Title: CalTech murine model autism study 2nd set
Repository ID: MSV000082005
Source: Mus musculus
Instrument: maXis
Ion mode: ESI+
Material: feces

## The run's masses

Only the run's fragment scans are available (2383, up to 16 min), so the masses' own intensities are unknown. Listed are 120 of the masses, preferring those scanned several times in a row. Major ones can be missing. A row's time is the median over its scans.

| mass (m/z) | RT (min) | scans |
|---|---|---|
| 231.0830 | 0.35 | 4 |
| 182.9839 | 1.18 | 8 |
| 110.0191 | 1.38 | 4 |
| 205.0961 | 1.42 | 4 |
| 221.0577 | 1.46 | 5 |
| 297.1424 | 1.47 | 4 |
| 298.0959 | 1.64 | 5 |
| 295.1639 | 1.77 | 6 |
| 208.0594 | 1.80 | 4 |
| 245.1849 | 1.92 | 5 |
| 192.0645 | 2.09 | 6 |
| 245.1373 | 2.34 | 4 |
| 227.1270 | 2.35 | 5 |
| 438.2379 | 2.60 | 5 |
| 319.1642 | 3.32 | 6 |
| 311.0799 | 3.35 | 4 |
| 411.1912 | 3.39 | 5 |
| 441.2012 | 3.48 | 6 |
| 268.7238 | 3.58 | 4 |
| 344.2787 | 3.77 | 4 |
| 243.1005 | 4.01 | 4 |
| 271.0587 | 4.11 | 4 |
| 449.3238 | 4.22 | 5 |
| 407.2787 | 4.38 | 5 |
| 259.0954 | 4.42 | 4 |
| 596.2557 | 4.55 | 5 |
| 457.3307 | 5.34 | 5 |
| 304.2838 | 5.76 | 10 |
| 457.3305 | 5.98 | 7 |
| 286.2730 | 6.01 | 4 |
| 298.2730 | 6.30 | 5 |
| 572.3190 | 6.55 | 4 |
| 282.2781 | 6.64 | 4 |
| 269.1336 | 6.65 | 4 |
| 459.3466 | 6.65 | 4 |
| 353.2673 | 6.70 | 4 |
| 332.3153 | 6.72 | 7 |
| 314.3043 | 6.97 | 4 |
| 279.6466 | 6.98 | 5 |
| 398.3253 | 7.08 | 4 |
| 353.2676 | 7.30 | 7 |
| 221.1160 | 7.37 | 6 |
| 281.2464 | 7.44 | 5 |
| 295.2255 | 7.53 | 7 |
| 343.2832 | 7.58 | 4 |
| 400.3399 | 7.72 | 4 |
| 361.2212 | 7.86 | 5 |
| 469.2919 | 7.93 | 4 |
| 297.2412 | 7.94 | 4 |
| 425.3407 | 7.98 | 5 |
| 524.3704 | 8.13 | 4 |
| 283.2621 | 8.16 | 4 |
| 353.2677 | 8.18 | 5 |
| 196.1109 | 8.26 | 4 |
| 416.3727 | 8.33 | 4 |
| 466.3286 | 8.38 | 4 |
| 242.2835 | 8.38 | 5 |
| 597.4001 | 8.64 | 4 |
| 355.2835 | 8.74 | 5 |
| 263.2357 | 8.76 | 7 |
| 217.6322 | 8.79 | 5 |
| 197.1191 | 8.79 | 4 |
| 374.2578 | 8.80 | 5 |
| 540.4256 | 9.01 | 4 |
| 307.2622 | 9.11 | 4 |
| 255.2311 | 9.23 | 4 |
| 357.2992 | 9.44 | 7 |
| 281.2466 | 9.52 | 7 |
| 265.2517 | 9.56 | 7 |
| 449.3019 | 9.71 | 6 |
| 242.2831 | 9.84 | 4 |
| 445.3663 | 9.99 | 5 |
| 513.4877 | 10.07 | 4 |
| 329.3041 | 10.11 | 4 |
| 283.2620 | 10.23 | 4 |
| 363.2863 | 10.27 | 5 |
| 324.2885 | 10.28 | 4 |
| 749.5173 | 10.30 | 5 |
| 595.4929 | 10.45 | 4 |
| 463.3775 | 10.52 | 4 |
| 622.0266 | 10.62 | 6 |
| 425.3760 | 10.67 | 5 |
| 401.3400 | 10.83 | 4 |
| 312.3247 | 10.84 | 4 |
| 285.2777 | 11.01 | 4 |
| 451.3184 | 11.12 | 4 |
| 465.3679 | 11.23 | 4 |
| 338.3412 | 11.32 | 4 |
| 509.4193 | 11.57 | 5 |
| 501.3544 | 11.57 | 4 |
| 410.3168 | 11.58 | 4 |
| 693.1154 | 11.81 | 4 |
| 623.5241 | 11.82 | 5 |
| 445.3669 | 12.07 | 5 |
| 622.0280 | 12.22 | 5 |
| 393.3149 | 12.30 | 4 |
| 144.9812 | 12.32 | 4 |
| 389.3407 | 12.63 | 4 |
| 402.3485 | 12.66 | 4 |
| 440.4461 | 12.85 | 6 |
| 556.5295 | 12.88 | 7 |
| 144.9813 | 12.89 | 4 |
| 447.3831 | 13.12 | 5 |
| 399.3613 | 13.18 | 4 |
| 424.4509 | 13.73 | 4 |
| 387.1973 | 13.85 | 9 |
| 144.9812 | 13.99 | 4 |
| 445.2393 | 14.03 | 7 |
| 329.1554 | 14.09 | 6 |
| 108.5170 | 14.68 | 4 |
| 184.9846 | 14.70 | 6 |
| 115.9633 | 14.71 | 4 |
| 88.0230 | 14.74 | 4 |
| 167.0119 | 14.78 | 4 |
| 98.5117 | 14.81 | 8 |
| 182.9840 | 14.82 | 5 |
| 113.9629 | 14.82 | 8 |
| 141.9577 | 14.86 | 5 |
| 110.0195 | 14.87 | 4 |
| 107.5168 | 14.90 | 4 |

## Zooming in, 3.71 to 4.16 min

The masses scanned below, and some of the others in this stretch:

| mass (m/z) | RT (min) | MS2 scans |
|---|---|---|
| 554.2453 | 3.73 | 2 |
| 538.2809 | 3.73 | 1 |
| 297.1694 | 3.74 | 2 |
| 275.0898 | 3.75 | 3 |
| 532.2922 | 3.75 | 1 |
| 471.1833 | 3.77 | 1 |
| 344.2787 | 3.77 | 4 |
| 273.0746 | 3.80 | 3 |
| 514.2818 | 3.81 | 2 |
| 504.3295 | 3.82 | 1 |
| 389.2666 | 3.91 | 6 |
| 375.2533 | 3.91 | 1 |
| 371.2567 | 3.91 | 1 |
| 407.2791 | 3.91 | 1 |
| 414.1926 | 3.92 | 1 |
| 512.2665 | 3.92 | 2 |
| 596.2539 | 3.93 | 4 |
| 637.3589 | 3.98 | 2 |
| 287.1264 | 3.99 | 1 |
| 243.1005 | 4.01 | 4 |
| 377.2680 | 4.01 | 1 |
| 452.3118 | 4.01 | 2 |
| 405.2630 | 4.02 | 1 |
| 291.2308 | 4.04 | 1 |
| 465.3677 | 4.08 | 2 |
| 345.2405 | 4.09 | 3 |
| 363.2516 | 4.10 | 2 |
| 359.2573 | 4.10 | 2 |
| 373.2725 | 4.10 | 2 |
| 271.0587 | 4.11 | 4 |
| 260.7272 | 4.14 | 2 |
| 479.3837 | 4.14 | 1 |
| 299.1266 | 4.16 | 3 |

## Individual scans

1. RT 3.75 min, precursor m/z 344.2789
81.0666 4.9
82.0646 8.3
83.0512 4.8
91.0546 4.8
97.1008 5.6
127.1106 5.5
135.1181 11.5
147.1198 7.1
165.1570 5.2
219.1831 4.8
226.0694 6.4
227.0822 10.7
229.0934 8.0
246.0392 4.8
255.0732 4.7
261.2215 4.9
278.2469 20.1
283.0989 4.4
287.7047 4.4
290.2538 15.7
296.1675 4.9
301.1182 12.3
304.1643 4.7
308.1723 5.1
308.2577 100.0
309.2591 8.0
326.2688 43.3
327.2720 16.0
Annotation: Composition C19H38NO4+; not identified further. Confidence 0.99.

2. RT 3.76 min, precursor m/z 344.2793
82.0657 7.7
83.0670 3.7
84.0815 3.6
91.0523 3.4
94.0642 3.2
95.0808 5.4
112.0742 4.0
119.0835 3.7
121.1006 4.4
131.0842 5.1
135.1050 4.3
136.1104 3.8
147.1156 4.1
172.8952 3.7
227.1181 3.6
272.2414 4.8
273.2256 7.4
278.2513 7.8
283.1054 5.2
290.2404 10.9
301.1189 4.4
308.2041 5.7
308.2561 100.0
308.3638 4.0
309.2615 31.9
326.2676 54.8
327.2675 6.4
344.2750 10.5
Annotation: Composition C19H38NO4+; not identified further. This scan alone may not settle the call. Confidence 0.96.

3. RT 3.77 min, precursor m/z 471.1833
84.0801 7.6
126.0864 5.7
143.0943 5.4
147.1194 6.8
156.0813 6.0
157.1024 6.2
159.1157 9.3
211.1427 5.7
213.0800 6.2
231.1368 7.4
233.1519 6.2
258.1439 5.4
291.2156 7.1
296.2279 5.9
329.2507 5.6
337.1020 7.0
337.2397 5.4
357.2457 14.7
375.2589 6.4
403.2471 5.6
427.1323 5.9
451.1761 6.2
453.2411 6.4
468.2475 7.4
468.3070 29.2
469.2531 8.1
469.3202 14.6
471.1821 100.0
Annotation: Precursor loses HF to 451.1761. Low-mass fragments fit 159.1157 C12H15+, 84.0801 C5H10N+.

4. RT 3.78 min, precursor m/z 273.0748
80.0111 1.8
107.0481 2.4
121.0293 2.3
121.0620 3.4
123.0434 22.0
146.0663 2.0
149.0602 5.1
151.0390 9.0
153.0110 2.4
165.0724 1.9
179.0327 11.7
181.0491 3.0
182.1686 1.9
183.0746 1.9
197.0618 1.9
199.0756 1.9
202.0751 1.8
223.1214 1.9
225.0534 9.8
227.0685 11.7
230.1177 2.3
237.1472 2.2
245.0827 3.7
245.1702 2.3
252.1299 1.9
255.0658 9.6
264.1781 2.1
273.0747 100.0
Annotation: Composition C15H13O5+; not identified further. Confidence 1.00.

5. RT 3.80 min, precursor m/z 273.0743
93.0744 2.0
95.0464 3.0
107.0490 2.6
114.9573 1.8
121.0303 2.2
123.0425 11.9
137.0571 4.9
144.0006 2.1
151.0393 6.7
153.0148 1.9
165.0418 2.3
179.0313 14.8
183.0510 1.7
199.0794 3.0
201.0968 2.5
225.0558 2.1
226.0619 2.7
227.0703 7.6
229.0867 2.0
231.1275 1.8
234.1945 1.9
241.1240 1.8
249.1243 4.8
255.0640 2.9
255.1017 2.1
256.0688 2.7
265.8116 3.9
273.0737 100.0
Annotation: Fragment formulas: 227.0703 C14H11O3+, 123.0425 C7H7O2+. Likely formula C15H12O5 ([M+H]+, ion C15H13O5+).

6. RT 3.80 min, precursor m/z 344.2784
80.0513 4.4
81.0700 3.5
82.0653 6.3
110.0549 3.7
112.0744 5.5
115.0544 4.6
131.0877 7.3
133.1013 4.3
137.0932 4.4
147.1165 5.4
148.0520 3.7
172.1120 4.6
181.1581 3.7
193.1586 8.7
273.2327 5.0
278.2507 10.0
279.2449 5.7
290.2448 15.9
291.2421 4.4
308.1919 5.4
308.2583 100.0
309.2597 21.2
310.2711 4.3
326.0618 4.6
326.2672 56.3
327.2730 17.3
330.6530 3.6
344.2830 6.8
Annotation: Composition C19H38NO4+; not identified further. This scan alone may not settle the call. Confidence 0.96.

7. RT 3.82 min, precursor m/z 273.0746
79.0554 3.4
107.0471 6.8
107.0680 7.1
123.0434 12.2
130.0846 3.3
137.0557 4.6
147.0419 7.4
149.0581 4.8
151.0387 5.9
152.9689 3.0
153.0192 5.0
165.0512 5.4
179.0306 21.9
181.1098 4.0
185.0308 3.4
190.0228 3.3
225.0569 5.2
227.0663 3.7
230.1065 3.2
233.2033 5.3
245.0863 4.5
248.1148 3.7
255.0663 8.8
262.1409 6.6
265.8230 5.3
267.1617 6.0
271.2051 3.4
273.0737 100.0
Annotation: Likely formula C15H12O5 ([M+H]+, ion C15H13O5+).

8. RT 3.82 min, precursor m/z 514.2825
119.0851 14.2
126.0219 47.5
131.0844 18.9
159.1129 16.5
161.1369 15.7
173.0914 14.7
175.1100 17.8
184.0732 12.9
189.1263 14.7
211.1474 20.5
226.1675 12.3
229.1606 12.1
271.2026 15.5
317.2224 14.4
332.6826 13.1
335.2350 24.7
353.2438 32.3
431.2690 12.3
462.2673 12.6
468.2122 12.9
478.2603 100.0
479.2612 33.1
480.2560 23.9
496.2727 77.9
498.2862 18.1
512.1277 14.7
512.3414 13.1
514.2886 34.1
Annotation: Fragments: 496.2727 C26H42NO6S+, 478.2603 C26H40NO5S+, 353.2438 C24H33O2+, 126.0219 C2H8NO3S+. Likely formula C26H43NO7S ([M+H]+, ion C26H44NO7S+). Confidence 0.91. Likely class: Steroids and steroid derivatives.

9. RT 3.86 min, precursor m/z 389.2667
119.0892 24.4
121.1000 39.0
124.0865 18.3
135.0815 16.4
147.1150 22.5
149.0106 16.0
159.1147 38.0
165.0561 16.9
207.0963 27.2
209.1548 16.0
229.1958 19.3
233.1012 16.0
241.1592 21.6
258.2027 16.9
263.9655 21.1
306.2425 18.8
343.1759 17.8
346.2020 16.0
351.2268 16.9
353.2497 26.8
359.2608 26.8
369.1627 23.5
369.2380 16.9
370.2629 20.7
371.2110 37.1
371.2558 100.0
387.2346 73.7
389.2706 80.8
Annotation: Precursor loses H2O to 371.2558. Low-mass fragments fit 121.1000 C9H13+.

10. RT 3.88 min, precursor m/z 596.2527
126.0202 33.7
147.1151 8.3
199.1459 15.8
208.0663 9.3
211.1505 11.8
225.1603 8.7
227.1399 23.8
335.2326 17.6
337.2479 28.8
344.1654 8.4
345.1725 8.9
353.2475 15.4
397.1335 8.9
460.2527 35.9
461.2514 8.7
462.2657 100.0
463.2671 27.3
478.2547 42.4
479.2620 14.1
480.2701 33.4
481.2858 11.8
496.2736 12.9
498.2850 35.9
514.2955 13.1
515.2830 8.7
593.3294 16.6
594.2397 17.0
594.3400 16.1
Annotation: Tentatively 3-Sulfocholyltaurine, CC(CCC(=O)NCCS(=O)(=O)O)C1CCC2C3C(O)CC4CC(OS(=O)(=O)O)CCC4(C)C3CC(O)C12C or a related isomer (C26H45NO10S2, [M+H]+). Confidence 0.51. Likely class: Steroids and steroid derivatives.
Chance of each structure for C26H45NO10S2 [M+H]+:
- 3-Sulfocholyltaurine, CC(CCC(=O)NCCS(=O)(=O)O)C1CCC2C3C(O)CC4CC(OS(=O)(=O)O)CCC4(C)C3CC(O)C12C: 26%
- CC(CCC(=O)NCCS(=O)(=O)O)C1CCC2C3C(OS(=O)(=O)O)CC4CC(O)CCC4(C)C3CC(O)C12C: 4%
- not listed: 70%

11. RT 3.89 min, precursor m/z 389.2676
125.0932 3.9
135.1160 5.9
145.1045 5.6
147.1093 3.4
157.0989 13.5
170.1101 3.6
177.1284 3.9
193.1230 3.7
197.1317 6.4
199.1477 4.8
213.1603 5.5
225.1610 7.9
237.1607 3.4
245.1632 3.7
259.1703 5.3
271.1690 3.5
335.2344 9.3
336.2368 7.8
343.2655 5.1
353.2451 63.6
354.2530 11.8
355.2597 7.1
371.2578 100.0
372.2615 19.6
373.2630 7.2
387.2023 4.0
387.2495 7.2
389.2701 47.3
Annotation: Composition C24H37O4+; not identified further. Confidence 1.00. Likely class: Steroids and steroid derivatives.
Chance of each structure:
- 3beta-Hydroxy-11-oxo-5beta-chol-8-en-24-oic Acid, CC(CCC(=O)O)C1CCC2C3=C(C(=O)CC21C)C1(C)CCC(O)CC1CC3 as [M+H]+: 4%
- 3,12-Diketocholanic acid, CC(CCC(=O)O)C1CCC2C3CCC4CC(=O)CCC4(C)C3CC(=O)C12C as [M+H]+: 4%
- 3beta,7alpha,12alpha-Trihydroxychol-5-en-24-oic Acid, CC(CCC(=O)O)C1CCC2C3C(O)C=C4CC(O)CCC4(C)C3CC(O)C12C as [M+H-H2O]+: 3%
- not listed: 89%

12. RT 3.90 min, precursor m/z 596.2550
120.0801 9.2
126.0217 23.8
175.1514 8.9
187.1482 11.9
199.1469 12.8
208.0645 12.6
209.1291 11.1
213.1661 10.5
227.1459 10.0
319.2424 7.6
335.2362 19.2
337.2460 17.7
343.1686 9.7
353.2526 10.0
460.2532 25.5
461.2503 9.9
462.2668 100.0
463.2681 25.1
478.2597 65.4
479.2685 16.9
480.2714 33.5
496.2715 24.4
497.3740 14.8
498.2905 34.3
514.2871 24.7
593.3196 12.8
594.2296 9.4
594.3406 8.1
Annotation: Peaks explained: 478.2597 C22H40NO10+, 335.2362 C24H31O+, 126.0217 C2H8NO3S+. Likely formula C26H45NO10S2 ([M+H]+, ion C26H46NO10S2+). Confidence 0.75. Likely class: Steroids and steroid derivatives.
Chance of each structure for C26H45NO10S2 [M+H]+:
- 3-Sulfocholyltaurine, CC(CCC(=O)NCCS(=O)(=O)O)C1CCC2C3C(O)CC4CC(OS(=O)(=O)O)CCC4(C)C3CC(O)C12C: 24%
- CC(CCC(=O)NCCS(=O)(=O)O)C1CCC2C3C(OS(=O)(=O)O)CC4CC(O)CCC4(C)C3CC(O)C12C: 9%
- CC(CCC(=O)NCCS(=O)(=O)O)C1CCC2C3C(OS(=O)(=O)O)C(O)C4CC(O)CCC4(C)C3CCC12C: 4%
- not listed: 63%

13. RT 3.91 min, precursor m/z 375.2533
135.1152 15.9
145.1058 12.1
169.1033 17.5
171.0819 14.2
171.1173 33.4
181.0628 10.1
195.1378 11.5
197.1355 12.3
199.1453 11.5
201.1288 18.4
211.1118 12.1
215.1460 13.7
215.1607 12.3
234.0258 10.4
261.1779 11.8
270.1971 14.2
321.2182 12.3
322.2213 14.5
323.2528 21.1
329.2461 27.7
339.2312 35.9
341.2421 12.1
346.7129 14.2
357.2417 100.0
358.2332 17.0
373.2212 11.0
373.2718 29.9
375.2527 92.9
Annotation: Fragment formulas: 357.2417 C23H33O3+, 339.2312 C23H31O2+, 329.2461 C22H33O2+. Best ion formula, uncertain: C23H35O4+.

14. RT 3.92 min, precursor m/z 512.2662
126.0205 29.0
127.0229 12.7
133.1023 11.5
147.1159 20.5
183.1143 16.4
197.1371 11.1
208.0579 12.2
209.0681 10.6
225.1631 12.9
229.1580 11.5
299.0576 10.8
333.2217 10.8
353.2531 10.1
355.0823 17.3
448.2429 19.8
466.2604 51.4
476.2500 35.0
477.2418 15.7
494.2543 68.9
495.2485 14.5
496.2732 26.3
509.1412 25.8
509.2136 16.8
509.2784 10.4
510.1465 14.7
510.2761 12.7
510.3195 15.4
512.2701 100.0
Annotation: Precursor loses H2O to 494.2543, CH2O2 to 466.2604. Low-mass fragments fit 147.1159 C11H15+.

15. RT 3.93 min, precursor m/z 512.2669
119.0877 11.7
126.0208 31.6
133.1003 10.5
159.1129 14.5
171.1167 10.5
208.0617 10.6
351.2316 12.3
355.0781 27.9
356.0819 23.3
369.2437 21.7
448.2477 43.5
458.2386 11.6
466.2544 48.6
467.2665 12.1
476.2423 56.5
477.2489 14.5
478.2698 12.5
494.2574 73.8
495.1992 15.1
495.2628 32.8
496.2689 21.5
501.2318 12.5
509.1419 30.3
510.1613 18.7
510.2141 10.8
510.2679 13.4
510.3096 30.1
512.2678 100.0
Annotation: Best ion formula, uncertain: C26H42NO7S+.

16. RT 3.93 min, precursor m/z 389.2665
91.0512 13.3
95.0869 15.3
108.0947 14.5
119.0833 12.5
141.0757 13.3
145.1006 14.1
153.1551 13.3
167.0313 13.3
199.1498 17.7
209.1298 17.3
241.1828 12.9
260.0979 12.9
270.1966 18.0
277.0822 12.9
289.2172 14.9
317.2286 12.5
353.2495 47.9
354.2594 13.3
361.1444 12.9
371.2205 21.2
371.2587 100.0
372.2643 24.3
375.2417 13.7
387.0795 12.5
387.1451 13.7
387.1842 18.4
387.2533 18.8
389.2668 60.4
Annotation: Best ion formula, uncertain: C24H37O4+.

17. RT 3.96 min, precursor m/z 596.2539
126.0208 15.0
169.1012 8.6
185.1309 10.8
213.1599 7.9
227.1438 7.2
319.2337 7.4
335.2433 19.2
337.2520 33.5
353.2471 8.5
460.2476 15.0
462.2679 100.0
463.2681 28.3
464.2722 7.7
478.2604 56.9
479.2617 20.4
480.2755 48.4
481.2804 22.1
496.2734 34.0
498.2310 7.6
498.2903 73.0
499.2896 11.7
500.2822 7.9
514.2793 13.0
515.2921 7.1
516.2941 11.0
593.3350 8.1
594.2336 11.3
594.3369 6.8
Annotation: Likely formula C26H45NO10S2 ([M+H]+, ion C26H46NO10S2+). Confidence 0.88. Likely class: Steroids and steroid derivatives.

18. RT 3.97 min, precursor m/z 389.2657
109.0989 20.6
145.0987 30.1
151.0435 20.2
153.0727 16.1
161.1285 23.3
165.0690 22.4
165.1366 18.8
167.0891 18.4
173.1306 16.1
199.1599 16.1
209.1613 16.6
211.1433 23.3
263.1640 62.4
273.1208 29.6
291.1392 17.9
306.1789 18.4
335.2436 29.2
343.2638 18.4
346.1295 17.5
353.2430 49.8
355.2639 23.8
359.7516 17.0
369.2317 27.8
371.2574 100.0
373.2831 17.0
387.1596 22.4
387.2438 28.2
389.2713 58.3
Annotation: Precursor loses 2 H2O to 353.2430.

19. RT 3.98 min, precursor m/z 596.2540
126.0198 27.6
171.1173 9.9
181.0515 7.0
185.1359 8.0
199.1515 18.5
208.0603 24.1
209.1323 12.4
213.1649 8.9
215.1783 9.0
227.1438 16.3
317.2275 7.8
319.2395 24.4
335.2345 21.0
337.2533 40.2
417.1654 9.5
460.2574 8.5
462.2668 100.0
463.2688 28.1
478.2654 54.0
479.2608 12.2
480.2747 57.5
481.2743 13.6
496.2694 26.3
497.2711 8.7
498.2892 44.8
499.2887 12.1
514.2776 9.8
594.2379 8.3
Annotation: Tentatively 3-Sulfocholyltaurine, CC(CCC(=O)NCCS(=O)(=O)O)C1CCC2C3C(O)CC4CC(OS(=O)(=O)O)CCC4(C)C3CC(O)C12C or a related isomer (C26H45NO10S2, [M+H]+). Confidence 0.51. Likely class: Steroids and steroid derivatives.
Chance of each structure for C26H45NO10S2 [M+H]+:
- 3-Sulfocholyltaurine, CC(CCC(=O)NCCS(=O)(=O)O)C1CCC2C3C(O)CC4CC(OS(=O)(=O)O)CCC4(C)C3CC(O)C12C: 28%
- CC(CCC(=O)NCCS(=O)(=O)O)C1CCC2C3C(OS(=O)(=O)O)CC4CC(O)CCC4(C)C3CC(O)C12C: 7%
- CC(CCC(=O)NCCS(=O)(=O)O)C1CCC2C3C(OS(=O)(=O)O)C(O)C4CC(O)CCC4(C)C3CCC12C: 3%
- not listed: 62%

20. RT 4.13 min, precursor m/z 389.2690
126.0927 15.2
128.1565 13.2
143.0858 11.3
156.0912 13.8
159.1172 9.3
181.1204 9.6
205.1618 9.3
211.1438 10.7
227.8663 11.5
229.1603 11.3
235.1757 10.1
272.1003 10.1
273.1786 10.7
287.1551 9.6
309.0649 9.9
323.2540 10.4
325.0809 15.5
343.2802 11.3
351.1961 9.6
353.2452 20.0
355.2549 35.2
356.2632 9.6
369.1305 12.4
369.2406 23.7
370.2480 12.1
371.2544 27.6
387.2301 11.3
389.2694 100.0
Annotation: Fragment formulas: 371.2544 C24H35O3+, 353.2452 C24H33O2+. Best ion formula, uncertain: C24H37O4+.

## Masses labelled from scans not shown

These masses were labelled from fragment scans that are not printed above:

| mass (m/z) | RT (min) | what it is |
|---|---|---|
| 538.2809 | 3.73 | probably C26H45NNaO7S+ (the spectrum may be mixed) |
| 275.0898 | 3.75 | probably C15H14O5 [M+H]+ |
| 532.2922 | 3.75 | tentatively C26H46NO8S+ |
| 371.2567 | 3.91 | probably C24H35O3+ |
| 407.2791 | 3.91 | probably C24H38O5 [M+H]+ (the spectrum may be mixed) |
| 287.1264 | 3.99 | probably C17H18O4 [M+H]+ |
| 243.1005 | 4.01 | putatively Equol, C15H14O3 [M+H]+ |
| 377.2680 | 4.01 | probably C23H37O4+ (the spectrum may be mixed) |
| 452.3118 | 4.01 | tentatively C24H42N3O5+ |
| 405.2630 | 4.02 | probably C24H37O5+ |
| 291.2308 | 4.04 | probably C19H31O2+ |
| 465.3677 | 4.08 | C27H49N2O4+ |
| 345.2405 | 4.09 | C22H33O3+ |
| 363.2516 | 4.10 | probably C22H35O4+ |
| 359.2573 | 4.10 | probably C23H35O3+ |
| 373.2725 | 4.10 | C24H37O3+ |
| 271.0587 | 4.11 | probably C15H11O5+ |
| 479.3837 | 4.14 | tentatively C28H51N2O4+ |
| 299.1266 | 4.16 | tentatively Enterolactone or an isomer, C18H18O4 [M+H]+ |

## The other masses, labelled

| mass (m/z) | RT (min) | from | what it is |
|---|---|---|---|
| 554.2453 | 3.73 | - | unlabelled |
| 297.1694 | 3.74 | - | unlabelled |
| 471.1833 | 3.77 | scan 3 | unlabelled |
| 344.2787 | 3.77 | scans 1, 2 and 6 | C19H38NO4+ |
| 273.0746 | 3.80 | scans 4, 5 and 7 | probably C15H12O5 [M+H]+ |
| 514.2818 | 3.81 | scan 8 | probably C26H43NO7S [M+H]+ |
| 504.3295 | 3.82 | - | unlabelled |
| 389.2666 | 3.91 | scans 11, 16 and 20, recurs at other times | C24H37O4+ (perhaps background, or a peak's tail) |
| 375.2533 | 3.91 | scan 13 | tentatively C23H35O4+ |
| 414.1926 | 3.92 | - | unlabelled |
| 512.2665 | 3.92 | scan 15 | tentatively C26H42NO7S+ |
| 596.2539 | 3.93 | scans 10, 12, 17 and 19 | tentatively 3-Sulfocholyltaurine or an isomer, C26H45NO10S2 [M+H]+ |
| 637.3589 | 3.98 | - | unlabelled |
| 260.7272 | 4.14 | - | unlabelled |